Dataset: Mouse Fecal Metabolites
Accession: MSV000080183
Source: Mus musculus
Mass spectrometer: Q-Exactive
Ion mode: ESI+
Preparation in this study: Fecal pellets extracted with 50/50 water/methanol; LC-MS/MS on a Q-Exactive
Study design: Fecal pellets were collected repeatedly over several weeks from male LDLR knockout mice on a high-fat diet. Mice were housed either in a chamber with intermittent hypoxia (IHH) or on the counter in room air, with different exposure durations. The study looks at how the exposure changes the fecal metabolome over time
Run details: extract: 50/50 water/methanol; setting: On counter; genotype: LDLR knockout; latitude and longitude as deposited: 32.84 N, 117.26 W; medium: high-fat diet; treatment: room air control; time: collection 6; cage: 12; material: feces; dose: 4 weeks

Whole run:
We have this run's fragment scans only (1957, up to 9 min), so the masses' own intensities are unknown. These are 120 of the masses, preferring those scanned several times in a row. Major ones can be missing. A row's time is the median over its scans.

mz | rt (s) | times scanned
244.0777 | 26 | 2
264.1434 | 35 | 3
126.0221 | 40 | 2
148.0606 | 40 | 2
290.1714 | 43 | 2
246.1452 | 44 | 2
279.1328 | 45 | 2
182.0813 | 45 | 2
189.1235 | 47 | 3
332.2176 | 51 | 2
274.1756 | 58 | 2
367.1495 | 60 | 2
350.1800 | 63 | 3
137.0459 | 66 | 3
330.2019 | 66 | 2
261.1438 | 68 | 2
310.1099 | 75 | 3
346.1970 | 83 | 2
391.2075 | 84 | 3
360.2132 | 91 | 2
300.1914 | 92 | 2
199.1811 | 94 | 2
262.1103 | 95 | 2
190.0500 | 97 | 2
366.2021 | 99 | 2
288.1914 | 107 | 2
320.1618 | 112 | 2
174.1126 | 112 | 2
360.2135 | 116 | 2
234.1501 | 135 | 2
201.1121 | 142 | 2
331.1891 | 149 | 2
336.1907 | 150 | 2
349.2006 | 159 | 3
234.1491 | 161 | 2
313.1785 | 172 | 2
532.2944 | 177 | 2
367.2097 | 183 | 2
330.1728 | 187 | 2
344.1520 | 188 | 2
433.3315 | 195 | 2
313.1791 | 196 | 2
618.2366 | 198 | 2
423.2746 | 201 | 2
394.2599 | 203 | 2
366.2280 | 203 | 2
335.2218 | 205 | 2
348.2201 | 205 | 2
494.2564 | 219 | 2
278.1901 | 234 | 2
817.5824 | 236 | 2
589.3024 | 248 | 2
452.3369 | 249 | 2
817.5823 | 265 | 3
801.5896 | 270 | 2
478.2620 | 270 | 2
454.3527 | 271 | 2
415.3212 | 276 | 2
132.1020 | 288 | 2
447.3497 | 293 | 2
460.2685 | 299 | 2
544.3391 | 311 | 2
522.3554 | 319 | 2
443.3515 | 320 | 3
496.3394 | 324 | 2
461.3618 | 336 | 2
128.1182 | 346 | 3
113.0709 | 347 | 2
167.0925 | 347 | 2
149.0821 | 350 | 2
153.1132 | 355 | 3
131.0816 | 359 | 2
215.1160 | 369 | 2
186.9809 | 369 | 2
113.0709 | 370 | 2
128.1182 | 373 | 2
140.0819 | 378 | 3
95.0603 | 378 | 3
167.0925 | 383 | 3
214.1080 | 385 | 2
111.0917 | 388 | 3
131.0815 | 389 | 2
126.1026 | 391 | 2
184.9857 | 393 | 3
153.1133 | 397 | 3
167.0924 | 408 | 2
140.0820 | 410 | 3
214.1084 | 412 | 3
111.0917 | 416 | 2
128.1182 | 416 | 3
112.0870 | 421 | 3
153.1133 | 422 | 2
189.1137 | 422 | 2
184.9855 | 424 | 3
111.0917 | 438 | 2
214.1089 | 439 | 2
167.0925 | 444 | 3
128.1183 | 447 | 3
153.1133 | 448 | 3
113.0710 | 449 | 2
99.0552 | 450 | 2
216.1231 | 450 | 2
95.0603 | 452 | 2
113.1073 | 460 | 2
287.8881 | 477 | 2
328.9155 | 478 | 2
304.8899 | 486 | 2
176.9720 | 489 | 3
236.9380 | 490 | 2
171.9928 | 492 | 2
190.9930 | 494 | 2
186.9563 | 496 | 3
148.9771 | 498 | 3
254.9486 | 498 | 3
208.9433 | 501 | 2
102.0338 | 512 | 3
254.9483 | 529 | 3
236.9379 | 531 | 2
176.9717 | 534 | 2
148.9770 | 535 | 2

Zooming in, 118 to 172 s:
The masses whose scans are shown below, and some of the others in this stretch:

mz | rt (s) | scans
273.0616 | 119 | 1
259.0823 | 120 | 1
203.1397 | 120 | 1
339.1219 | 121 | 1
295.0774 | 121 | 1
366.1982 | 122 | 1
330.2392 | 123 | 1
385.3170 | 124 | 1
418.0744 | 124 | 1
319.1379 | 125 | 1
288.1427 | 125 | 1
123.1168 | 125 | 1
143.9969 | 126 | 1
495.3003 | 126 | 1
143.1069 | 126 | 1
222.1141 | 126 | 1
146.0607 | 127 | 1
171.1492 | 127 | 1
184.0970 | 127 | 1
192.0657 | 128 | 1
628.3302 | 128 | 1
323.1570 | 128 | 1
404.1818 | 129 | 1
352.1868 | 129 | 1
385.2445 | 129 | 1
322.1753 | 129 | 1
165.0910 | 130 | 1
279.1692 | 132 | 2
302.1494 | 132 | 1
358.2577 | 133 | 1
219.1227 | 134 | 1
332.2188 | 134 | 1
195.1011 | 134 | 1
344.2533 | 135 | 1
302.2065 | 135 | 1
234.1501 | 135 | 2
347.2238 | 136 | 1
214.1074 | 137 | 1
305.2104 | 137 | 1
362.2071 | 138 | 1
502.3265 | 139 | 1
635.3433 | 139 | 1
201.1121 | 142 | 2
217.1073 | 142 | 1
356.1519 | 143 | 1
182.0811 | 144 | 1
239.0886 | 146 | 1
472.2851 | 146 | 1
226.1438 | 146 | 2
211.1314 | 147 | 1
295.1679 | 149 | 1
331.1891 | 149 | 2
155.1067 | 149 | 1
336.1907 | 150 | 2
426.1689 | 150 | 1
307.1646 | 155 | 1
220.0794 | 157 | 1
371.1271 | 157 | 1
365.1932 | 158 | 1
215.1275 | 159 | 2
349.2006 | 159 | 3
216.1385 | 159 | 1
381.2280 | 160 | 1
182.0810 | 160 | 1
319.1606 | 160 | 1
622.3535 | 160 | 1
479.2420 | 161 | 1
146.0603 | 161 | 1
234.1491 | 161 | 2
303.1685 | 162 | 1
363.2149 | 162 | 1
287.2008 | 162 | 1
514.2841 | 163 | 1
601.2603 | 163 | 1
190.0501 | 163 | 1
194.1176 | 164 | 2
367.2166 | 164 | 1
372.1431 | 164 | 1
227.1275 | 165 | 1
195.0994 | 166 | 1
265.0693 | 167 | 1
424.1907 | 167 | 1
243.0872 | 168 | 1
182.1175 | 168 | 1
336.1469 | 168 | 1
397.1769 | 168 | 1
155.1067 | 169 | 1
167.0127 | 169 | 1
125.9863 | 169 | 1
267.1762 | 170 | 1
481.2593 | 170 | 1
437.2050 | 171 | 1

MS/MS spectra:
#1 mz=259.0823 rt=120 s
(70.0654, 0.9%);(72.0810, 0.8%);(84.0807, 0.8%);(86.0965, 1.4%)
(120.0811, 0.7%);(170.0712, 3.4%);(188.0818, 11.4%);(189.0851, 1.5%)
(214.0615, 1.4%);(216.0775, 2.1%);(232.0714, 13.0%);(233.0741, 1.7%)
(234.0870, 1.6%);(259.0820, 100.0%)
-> Likely formula C12H10N4O3 ([M+H]+, ion C12H11N4O3+). Class: Pteridines and derivatives.
Assigned peaks: m/z 170.0712 C10H8N3+ loss of C2H3NO3; m/z 188.0818 C10H10N3O+ loss of C2HNO2; m/z 214.0615 C11H8N3O2+ loss of CH3NO; m/z 216.0775 C11H10N3O2+ loss of HNCO; m/z 232.0714 C11H10N3O3+ loss of HCN; m/z 259.0820 precursor
Chance of each structure for C12H10N4O3 [M+H]+: 11-hydroxylumichrome, Cc1cc2nc3[nH]c(=O)[nH]c(=O)c3nc2cc1CO 0.17; 8-methoxy-7-methyl-1H-benzo[g]pteridine-2,4-dione, COc1cc2nc3[nH]c(=O)[nH]c(=O)c3nc2cc1C 0.04; 8-(hydroxymethyl)-7-methyl-1H-benzo[g]pteridine-2,4-dione, Cc1cc2nc3c(=O)[nH]c(=O)nc-3[nH]c2cc1CO (in silico) 0.03; none of these 0.76

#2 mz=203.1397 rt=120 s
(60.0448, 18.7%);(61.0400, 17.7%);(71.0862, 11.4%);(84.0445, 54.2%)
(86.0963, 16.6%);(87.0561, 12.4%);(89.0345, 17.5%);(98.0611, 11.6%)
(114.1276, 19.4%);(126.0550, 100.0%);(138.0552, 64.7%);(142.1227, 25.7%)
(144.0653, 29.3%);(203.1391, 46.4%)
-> Ion formula probably C9H19N2O3+.
Assigned peaks: m/z 60.0448 C2H6NO+; m/z 71.0862 C5H11+; m/z 84.0445 C4H6NO+; m/z 86.0963 C5H12N+; m/z 87.0561 C3H7N2O+; m/z 89.0345 C2H5N2O2+; m/z 98.0611 C5H8NO+; m/z 114.1276 C7H16N+ loss of C2H3NO3; m/z 126.0550 C6H8NO2+; m/z 142.1227 C8H16NO+ loss of CH3NO2; m/z 144.0653 C6H10NO3+ loss of C3H9N; m/z 203.1391 precursor

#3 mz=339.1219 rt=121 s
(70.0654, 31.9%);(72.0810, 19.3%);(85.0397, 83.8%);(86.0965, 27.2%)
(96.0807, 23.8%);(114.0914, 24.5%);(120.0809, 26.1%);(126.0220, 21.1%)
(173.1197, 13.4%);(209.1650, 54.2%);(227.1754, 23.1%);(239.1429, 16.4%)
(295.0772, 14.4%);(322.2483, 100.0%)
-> By mass alone: 120.0809 C8H10N+, 96.0807 C6H10N+, 86.0965 C5H12N+, 85.0397 C3H5N2O+, 72.0810 C4H10N+, 70.0654 C4H8N+. Commonly read as 120.0809 (phenylalanine immonium), 86.0965 (leucine or isoleucine immonium), 70.0654 (proline immonium), though other structures fit.

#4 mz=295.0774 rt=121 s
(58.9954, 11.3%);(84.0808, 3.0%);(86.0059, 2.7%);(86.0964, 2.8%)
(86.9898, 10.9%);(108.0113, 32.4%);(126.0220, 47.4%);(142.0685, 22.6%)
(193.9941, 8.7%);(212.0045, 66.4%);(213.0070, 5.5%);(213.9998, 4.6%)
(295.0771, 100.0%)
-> Likely formula C10H18N2O4S2 ([M+H]+, ion C10H19N2O4S2+). Class: Carboxylic acids and derivatives.
Assigned peaks: m/z 58.9954 C2H3S+; m/z 84.0808 C5H10N+; m/z 86.0059 C3H4NS+; m/z 86.0964 C5H12N+; m/z 86.9898 C3H3OS+; m/z 108.0113 C2H6NO2S+; m/z 126.0220 C2H8NO3S+; m/z 142.0685 C7H12NS+; m/z 193.9941 C5H8NO3S2+; m/z 212.0045 C5H10NO4S2+ loss of C5H9N; m/z 213.9998 C8H8NO2S2+; m/z 295.0771 precursor
Chance of each structure for C10H18N2O4S2 [M+H]+: CCC(C)C1=NC(C(=O)NCCS(=O)(=O)O)CS1 0.48; none of these 0.52

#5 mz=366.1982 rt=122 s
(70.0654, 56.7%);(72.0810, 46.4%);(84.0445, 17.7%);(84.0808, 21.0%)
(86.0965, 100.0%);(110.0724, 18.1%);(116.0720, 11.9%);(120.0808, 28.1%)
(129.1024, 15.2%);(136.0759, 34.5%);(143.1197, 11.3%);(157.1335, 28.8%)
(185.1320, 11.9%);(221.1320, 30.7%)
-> By mass alone: 120.0808 C8H10N+, 86.0965 C5H12N+, 84.0808 C5H10N+, 84.0445 C4H6NO+, 72.0810 C4H10N+, 70.0654 C4H8N+. Commonly read as 120.0808 (phenylalanine immonium), 86.0965 (leucine or isoleucine immonium), 84.0808 (lysine or pipecolate immonium), though other structures fit.

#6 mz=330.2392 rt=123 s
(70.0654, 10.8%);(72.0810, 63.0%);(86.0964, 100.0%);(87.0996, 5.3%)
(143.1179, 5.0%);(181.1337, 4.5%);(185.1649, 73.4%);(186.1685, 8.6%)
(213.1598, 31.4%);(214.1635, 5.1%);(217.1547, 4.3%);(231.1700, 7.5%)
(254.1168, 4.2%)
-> Likely formula C16H31N3O4 ([M+H]+, ion C16H32N3O4+).
Assigned peaks: m/z 70.0654 C4H8N+; m/z 72.0810 C4H10N+; m/z 86.0964 C5H12N+; m/z 143.1179 C7H15N2O+; m/z 181.1337 C10H17N2O+; m/z 185.1649 C10H21N2O+; m/z 213.1598 C11H21N2O2+; m/z 217.1547 C10H21N2O3+; m/z 231.1700 C11H23N2O3+ loss of C5H9NO
Chance of each structure for C16H31N3O4 [M+H]+: Leu-Val-Val, CC(C)CC(N)C(=O)NC(C(=O)NC(C(=O)O)C(C)C)C(C)C 0.11; Ile-Val-Val, CCC(C)C(N)C(=O)NC(C(=O)NC(C(=O)O)C(C)C)C(C)C 0.05; Val-Ile-Val, CCC(C)C(NC(=O)C(N)C(C)C)C(=O)NC(C(=O)O)C(C)C 0.05; Val-Leu-Val, CC(C)CC(NC(=O)C(N)C(C)C)C(=O)NC(C(=O)O)C(C)C 0.03; none of these 0.76

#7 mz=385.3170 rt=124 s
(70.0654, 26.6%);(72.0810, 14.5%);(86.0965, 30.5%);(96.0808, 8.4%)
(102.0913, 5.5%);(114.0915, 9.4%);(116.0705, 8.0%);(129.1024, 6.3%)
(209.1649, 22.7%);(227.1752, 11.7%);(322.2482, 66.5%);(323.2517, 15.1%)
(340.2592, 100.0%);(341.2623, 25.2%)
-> Precursor loses C2H7N to 340.2592. By mass alone: 116.0705 C5H10NO2+, 96.0808 C6H10N+, 86.0965 C5H12N+, 72.0810 C4H10N+, 70.0654 C4H8N+. Commonly read as 86.0965 (leucine or isoleucine immonium), 70.0654 (proline immonium), though other structures fit. Formula candidates: C20H41N4O3+ 0.14.

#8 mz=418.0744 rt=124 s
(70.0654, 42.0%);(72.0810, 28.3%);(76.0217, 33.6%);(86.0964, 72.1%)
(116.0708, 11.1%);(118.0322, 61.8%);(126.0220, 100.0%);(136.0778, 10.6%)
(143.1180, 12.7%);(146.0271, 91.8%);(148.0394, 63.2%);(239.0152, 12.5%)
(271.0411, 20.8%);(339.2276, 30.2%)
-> Ion formula probably C15H20N3O7S2+.
Assigned peaks: m/z 70.0654 C4H8N+; m/z 72.0810 C4H10N+; m/z 76.0217 C2H6NS+; m/z 86.0964 C5H12N+; m/z 116.0708 C5H10NO2+; m/z 118.0322 C4H8NOS+; m/z 126.0220 C2H8NO3S+; m/z 143.1180 C7H15N2O+; m/z 146.0271 C5H8NO2S+; m/z 148.0394 C8H6NO2+; m/z 271.0411 C7H15N2O5S2+

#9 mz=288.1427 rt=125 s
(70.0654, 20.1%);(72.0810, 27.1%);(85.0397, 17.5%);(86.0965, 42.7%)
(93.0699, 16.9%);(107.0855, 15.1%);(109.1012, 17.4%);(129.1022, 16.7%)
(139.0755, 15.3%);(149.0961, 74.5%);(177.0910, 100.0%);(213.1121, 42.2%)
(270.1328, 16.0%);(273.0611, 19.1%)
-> Ion formula probably C13H22NO6+.
Assigned peaks: m/z 70.0654 C4H8N+; m/z 72.0810 C4H10N+; m/z 86.0965 C5H12N+; m/z 93.0699 C7H9+; m/z 107.0855 C8H11+; m/z 109.1012 C8H13+; m/z 139.0755 C8H11O2+; m/z 149.0961 C10H13O+; m/z 177.0910 C11H13O2+; m/z 213.1121 C11H17O4+ loss of C2H5NO2; m/z 270.1328 C13H20NO5+ loss of H2O

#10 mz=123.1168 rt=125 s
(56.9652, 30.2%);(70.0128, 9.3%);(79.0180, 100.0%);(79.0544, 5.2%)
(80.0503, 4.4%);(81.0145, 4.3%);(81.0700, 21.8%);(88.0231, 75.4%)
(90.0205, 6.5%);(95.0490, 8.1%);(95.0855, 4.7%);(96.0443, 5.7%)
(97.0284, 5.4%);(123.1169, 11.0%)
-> Ion formula probably C9H15+. Some main peaks are unassigned, so the spectrum may be mixed.

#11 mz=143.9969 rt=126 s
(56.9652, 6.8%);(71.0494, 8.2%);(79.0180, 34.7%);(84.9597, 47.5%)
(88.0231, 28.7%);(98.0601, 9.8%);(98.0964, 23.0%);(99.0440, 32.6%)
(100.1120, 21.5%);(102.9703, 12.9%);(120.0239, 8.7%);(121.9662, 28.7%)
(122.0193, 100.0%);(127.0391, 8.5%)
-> Reads as inorganic or metal-containing ion. This scan alone may not settle the call.

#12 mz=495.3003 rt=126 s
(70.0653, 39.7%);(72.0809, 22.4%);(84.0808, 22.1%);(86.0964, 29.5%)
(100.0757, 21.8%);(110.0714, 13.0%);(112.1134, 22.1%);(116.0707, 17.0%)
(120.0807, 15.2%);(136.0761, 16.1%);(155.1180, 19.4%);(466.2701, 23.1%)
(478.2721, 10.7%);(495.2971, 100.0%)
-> Likely formula C28H38N4O4 ([M+H]+, ion C28H39N4O4+).
Assigned peaks: m/z 70.0653 C4H8N+; m/z 72.0809 C4H10N+; m/z 84.0808 C5H10N+; m/z 86.0964 C5H12N+; m/z 100.0757 C5H10NO+; m/z 110.0714 C5H8N3+; m/z 116.0707 C5H10NO2+; m/z 120.0807 C8H10N+; m/z 136.0761 C8H10NO+; m/z 155.1180 C8H15N2O+; m/z 466.2701 C27H36N3O4+ loss of CH3N; m/z 478.2721 C28H36N3O4+ loss of NH3; m/z 495.2971 precursor
Chance of each structure for C28H38N4O4 [M+H]+: O=C1CC2NCCCNCCCCN(CCCN1)C(=O)CCc1ccc(O)c(c1)Oc1ccc2cc1 (in silico) 0.17; none of these 0.83

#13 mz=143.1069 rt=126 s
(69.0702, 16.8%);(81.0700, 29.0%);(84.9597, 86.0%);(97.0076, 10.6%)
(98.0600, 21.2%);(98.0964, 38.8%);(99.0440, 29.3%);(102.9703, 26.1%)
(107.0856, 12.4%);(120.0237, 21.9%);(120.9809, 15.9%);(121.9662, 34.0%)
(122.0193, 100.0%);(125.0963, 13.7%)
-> Likely formula C8H14O2 ([M+H]+, ion C8H15O2+). Some main peaks are unassigned, so the spectrum may be mixed.

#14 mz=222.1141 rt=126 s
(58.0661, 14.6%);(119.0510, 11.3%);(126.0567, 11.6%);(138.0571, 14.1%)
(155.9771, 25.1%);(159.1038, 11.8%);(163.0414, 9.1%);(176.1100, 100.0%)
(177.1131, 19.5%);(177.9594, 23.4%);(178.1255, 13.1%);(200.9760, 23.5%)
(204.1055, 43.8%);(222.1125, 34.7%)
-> Ion formula probably C12H16NO3+. This scan alone may not settle the call.

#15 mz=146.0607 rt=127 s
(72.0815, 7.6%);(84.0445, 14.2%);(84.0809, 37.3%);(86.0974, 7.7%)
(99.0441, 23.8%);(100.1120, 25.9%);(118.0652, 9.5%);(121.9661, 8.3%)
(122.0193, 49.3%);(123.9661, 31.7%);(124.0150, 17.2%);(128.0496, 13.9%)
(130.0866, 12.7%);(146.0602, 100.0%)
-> Ion formula probably C9H8NO+. May be an in-source fragment. Some main peaks are unassigned, so the spectrum may be mixed.

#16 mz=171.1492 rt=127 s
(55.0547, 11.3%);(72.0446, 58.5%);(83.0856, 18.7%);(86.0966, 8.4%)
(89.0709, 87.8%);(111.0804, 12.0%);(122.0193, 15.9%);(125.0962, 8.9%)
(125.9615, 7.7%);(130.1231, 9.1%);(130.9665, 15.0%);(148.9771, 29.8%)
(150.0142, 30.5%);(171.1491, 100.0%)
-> [M+H]+ of C9H18N2O; best candidate, uncertain: 3-Cyclohexyl-1,1-dimethylurea, CN(C)C(=O)NC1CCCCC1.
Assigned peaks: m/z 55.0547 C4H7+; m/z 72.0446 C3H6NO+ loss of C6H13N; m/z 83.0856 C6H11+ loss of C3H8N2O; m/z 86.0966 C5H12N+ loss of C4H7NO; m/z 89.0709 C3H9N2O+ loss of C6H10; m/z 111.0804 C7H11O+ loss of C2H8N2; m/z 125.0962 C8H13O+ loss of CH6N2; m/z 130.1231 C7H16NO+ loss of C2H3N; m/z 171.1491 precursor
Chance of each structure for C9H18N2O [M+H]+: 3-Cyclohexyl-1,1-dimethylurea, CN(C)C(=O)NC1CCCCC1 0.61; none of these 0.39

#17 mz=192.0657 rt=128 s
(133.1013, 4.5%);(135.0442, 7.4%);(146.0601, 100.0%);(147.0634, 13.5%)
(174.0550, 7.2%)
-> [M+H]+ of C10H9NO3, probably (2-oxo-2,3-dihydro-1H-indol-3-yl)acetic acid, O=C(O)CC1C(O)=Nc2ccccc21. Class: Indoles and derivatives.
Assigned peaks: m/z 135.0442 C8H7O2+ loss of C2H3NO; m/z 146.0601 C9H8NO+ loss of CH2O2; m/z 174.0550 C10H8NO2+ loss of H2O
Chance of each structure for C10H9NO3 [M+H]+: (2-oxo-2,3-dihydro-1H-indol-3-yl)acetic acid, O=C(O)CC1C(O)=Nc2ccccc21 0.76; 4-hydroxy-1,2-dihydroquinoline-2-carboxylic acid, O=C(O)C1C=C(O)c2ccccc2N1 0.03; none of these 0.21

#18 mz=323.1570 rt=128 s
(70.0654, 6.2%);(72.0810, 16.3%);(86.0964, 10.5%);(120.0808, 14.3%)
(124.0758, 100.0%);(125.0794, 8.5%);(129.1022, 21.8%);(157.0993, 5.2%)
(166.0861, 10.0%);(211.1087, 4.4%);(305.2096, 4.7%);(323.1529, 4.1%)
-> Ion formula probably C16H23N2O5+.
Assigned peaks: m/z 70.0654 C4H8N+; m/z 72.0810 C4H10N+; m/z 86.0964 C5H12N+; m/z 120.0808 C8H10N+; m/z 124.0758 C7H10NO+; m/z 129.1022 C6H13N2O+; m/z 166.0861 C9H12NO2+; m/z 211.1087 C10H15N2O3+

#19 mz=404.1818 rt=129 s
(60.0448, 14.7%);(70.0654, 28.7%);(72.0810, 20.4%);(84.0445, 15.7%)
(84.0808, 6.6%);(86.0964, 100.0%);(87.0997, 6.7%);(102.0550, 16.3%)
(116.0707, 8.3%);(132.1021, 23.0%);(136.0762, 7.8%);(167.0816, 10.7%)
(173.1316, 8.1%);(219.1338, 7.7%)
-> By mass alone: 136.0762 C8H10NO+, 116.0707 C5H10NO2+, 102.0550 C4H8NO2+, 86.0964 C5H12N+, 84.0808 C5H10N+, 84.0445 C4H6NO+, 72.0810 C4H10N+, 70.0654 C4H8N+, 60.0448 C2H6NO+. Commonly read as 86.0964 (leucine or isoleucine immonium), 84.0445 (glutamate or glutamine fragment), 70.0654 (proline immonium), though other structures fit. Formula candidates: C20H26N3O6+ 0.42.

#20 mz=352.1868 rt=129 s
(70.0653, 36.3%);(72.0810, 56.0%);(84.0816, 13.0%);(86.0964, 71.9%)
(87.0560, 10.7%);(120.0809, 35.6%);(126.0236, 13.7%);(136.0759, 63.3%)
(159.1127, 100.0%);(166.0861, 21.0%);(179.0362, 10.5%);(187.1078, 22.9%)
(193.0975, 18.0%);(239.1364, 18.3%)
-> Tentatively Val-Ser-Phe, CC(C)C(N)C(=O)NC(CO)C(=O)NC(Cc1ccccc1)C(=O)O or a related isomer (C17H25N3O5, [M+H]+). Class: Polypeptides.
Assigned peaks: m/z 70.0653 C4H8N+; m/z 72.0810 C4H10N+; m/z 84.0816 C5H10N+; m/z 86.0964 C5H12N+; m/z 87.0560 C3H7N2O+; m/z 120.0809 C8H10N+; m/z 136.0759 C8H10NO+; m/z 159.1127 C7H15N2O2+; m/z 166.0861 C9H12NO2+; m/z 187.1078 C8H15N2O3+; m/z 193.0975 C10H13N2O2+

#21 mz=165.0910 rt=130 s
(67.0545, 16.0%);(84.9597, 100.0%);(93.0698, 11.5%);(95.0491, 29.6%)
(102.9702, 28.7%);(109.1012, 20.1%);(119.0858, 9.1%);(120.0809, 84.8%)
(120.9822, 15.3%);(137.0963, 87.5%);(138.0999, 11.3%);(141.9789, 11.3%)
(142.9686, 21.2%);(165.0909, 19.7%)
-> Precursor loses CO to 137.0963. By mass alone: 120.0809 C8H10N+, 119.0858 C9H11+, 109.1012 C8H13+, 93.0698 C7H9+, 67.0545 C5H7+. Commonly read as 120.0809 (phenylalanine immonium), though other structures fit.

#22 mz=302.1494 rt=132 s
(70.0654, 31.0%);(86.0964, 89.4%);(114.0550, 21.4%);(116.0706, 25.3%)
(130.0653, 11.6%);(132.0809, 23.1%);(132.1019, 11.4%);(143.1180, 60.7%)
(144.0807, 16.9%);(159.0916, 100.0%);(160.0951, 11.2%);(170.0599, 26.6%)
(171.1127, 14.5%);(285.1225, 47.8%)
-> Likely trp-pro, NC(Cc1c[nH]c2ccccc12)C(=O)N1CCCC1C(=O)O or a close isomer (C16H19N3O3, [M+H]+). Class: Carboxylic acids and derivatives.
Assigned peaks: m/z 70.0654 C4H8N+; m/z 86.0964 C5H12N+; m/z 114.0550 C5H8NO2+; m/z 116.0706 C5H10NO2+; m/z 130.0653 C9H8N+; m/z 132.0809 C9H10N+; m/z 132.1019 C6H14NO2+; m/z 143.1180 C7H15N2O+; m/z 144.0807 C10H10N+; m/z 159.0916 C10H11N2+; m/z 170.0599 C11H8NO+; m/z 171.1127 C8H15N2O2+; m/z 285.1225 C16H17N2O3+ loss of NH3

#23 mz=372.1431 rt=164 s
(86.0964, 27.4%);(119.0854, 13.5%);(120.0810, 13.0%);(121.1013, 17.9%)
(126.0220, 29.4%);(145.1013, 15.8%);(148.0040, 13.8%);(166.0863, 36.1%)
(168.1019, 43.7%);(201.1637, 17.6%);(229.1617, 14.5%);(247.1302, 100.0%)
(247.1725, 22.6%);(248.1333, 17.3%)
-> By mass alone: 145.1013 C11H13+, 121.1013 C9H13+, 120.0810 C8H10N+, 119.0854 C9H11+, 86.0964 C5H12N+. Commonly read as 86.0964 (leucine or isoleucine immonium), though other structures fit.

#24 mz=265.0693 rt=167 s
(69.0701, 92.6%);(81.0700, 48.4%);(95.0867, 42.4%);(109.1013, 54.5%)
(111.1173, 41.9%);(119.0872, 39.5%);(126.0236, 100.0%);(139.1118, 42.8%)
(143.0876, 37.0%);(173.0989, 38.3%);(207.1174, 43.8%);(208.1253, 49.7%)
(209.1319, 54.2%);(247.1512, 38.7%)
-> By mass alone: 109.1013 C8H13+, 95.0867 C7H11+, 81.0700 C6H9+, 69.0701 C5H9+.

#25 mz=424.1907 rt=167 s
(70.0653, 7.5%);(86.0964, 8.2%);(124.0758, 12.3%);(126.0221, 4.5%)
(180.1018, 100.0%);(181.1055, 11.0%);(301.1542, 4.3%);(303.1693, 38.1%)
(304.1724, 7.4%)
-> By mass alone: 86.0964 C5H12N+, 70.0653 C4H8N+.

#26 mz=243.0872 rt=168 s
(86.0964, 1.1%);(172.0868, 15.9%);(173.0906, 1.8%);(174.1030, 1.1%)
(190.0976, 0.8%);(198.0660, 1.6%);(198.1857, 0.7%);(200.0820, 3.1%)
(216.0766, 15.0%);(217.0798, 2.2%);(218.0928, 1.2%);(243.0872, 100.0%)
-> [M+H]+, C12H10N4O2, n1c2cc(C)c(C)cc2nc2c(O)nc(O)nc12, lumichrome [level 2].
Assigned peaks: m/z 172.0868 C10H10N3+ loss of C2HNO2; m/z 198.0660 C11H8N3O+ loss of CH3NO; m/z 200.0820 C11H10N3O+ loss of HNCO; m/z 216.0766 C11H10N3O2+ loss of HCN; m/z 243.0872 precursor

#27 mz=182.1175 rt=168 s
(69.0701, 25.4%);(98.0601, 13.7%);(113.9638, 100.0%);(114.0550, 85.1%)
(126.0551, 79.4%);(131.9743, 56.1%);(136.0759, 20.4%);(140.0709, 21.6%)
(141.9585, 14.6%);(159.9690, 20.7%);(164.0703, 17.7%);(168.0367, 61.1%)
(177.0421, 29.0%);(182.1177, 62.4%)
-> Likely formula C10H15NO2 ([M+H]+, ion C10H16NO2+).

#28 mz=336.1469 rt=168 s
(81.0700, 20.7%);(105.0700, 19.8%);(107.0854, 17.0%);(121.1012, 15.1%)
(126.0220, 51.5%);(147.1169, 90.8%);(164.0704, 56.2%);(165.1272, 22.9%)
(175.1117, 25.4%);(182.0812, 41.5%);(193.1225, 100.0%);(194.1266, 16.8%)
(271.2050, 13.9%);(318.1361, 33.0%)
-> Ion formula probably C14H26NO6S+.
Assigned peaks: m/z 81.0700 C6H9+; m/z 105.0700 C8H9+; m/z 107.0854 C8H11+; m/z 121.1012 C9H13+; m/z 126.0220 C2H8NO3S+; m/z 147.1169 C11H15+; m/z 164.0704 C9H10NO2+; m/z 165.1272 C11H17O+; m/z 175.1117 C12H15O+; m/z 182.0812 C9H12NO3+; m/z 193.1225 C12H17O2+; m/z 318.1361 C14H24NO5S+ loss of H2O

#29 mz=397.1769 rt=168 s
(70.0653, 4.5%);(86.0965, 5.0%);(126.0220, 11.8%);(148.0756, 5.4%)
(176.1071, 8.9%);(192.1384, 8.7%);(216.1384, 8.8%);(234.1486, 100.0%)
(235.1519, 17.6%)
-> Ion formula probably C19H29N2O5S+. This scan alone may not settle the call.
Assigned peaks: m/z 70.0653 C4H8N+; m/z 86.0965 C5H12N+; m/z 126.0220 C2H8NO3S+; m/z 148.0756 C9H10NO+; m/z 176.1071 C11H14NO+; m/z 192.1384 C12H18NO+; m/z 216.1384 C14H18NO+; m/z 234.1486 C14H20NO2+

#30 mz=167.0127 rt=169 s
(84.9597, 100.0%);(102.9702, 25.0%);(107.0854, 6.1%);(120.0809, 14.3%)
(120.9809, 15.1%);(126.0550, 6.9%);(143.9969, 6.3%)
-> Probably not a sample metabolite as such: calcium adduct ion, CaC5H7N2O2+. This scan alone may not settle the call.

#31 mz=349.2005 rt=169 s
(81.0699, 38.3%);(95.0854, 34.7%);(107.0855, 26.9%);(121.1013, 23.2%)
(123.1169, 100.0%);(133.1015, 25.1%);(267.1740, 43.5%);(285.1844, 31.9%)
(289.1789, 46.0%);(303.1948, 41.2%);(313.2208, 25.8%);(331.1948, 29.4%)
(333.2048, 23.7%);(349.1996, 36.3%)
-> Precursor loses CH2O2 to 303.1948, C2H4O2 to 289.1789, CH2O2 + H2O to 285.1844. By mass alone: 133.1015 C10H13+, 123.1169 C9H15+, 121.1013 C9H13+, 107.0855 C8H11+, 95.0854 C7H11+, 81.0699 C6H9+.

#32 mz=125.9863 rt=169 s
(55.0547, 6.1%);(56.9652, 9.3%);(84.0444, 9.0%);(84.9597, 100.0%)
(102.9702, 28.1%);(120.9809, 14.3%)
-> Probably not a sample metabolite as such: calcium adduct ion, CaC3H4NO2+.

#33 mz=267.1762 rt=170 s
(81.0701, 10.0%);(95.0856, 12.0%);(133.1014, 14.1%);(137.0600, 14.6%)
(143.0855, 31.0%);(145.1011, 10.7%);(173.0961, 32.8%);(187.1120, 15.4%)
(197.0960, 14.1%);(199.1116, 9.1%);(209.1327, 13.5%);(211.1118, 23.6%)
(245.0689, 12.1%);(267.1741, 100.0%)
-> By mass alone: 145.1011 C11H13+, 143.0855 C11H11+, 133.1014 C10H13+, 95.0856 C7H11+, 81.0701 C6H9+.

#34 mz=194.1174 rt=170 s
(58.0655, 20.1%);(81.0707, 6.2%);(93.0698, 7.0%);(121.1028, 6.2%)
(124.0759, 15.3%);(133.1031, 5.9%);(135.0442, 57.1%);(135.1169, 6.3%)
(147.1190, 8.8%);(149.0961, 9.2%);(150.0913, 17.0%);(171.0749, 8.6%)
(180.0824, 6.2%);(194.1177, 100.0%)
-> Likely formula C11H15NO2 ([M+H]+, ion C11H16NO2+).
Assigned peaks: m/z 58.0655 C3H8N+; m/z 81.0707 C6H9+; m/z 93.0698 C7H9+; m/z 124.0759 C7H10NO+ loss of C4H6O; m/z 135.0442 C8H7O2+ loss of C3H9N; m/z 135.1169 C10H15+ loss of CHNO2; m/z 149.0961 C10H13O+ loss of CH3NO; m/z 150.0913 C9H12NO+ loss of C2H4O; m/z 194.1177 precursor

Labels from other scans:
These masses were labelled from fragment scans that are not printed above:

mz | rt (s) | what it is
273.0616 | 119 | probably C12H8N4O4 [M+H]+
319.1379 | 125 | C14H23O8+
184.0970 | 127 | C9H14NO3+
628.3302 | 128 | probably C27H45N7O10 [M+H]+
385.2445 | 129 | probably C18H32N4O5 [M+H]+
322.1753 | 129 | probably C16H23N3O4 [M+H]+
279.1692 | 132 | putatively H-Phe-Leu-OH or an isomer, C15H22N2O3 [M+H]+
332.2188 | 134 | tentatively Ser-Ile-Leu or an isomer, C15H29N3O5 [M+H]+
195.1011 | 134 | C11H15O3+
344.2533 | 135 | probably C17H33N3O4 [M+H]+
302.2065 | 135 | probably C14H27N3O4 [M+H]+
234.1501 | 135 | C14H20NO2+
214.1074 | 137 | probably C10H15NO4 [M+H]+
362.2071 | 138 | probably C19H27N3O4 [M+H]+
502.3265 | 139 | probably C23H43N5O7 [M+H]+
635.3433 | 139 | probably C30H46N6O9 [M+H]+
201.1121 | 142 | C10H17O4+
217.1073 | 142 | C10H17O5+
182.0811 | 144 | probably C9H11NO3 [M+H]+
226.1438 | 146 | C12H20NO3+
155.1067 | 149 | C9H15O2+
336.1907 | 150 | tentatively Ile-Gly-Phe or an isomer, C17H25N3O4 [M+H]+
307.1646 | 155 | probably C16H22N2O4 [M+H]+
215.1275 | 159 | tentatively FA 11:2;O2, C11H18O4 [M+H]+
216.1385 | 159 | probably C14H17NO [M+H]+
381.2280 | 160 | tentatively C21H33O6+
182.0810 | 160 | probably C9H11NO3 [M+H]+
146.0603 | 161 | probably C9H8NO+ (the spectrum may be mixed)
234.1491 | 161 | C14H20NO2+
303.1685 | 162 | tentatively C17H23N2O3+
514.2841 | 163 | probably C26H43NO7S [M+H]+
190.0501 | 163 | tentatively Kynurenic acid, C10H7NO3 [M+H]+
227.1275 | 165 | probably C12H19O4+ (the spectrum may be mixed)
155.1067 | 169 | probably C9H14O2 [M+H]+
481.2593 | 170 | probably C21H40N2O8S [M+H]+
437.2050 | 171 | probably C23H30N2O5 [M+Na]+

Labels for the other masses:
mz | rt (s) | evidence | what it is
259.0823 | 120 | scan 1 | probably C12H10N4O3 [M+H]+
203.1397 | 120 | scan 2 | tentatively C9H19N2O3+
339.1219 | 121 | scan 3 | unassigned
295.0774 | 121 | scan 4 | probably C10H18N2O4S2 [M+H]+
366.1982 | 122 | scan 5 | unassigned
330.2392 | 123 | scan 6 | probably C16H31N3O4 [M+H]+
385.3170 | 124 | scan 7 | unassigned
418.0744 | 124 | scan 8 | tentatively C15H20N3O7S2+
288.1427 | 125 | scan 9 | tentatively C13H22NO6+
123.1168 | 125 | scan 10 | tentatively C9H15+ (the spectrum may be mixed)
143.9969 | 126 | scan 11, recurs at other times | probably an inorganic or metal-containing ion (perhaps background, or a peak's tail)
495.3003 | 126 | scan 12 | probably C28H38N4O4 [M+H]+
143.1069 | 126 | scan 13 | probably C8H14O2 [M+H]+ (the spectrum may be mixed)
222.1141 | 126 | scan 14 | tentatively C12H16NO3+
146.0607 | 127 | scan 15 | tentatively C9H8NO+ (the spectrum may be mixed)
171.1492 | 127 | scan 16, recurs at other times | tentatively 3-Cyclohexyl-1,1-dimethylurea, C9H18N2O [M+H]+ (perhaps background, or a peak's tail)
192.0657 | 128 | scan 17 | likely (2-oxo-2,3-dihydro-1H-indol-3-yl)acetic acid, C10H9NO3 [M+H]+
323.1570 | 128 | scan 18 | tentatively C16H23N2O5+
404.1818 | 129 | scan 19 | unassigned
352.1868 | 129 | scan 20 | tentatively Val-Ser-Phe or an isomer, C17H25N3O5 [M+H]+
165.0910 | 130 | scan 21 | unassigned
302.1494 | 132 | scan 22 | likely trp-pro or an isomer, C16H19N3O3 [M+H]+
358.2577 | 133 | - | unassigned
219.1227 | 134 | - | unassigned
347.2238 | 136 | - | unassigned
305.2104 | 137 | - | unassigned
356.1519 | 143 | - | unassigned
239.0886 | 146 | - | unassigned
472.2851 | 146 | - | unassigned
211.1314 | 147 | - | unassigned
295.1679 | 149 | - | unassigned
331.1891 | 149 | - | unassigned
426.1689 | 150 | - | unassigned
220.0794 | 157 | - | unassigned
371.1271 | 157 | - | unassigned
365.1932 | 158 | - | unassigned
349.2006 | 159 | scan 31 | unassigned
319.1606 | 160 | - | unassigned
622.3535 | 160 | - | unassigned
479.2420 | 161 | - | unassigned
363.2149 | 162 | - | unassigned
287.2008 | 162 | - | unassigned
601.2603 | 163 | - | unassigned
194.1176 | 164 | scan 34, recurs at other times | probably C11H15NO2 [M+H]+ (perhaps background, or a peak's tail)
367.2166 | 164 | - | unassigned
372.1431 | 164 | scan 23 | unassigned
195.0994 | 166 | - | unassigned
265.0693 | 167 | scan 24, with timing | probably [M+Na]+ of the molecule that gives 243.0872 (putatively lumichrome)
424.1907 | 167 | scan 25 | unassigned
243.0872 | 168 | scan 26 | putatively lumichrome, C12H10N4O2 [M+H]+
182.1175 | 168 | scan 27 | probably C10H15NO2 [M+H]+
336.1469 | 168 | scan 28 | tentatively C14H26NO6S+
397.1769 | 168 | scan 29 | tentatively C19H29N2O5S+
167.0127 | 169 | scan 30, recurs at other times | probably a calcium adduct ion (perhaps background, or a peak's tail)
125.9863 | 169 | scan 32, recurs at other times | probably a calcium adduct ion (perhaps background, or a peak's tail)
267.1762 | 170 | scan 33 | unassigned

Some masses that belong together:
- At 168 s, 2 masses probably come from one molecule, putatively lumichrome (C12H10N4O2): 243.0872 [M+H]+ and 265.0693 [M+Na]+.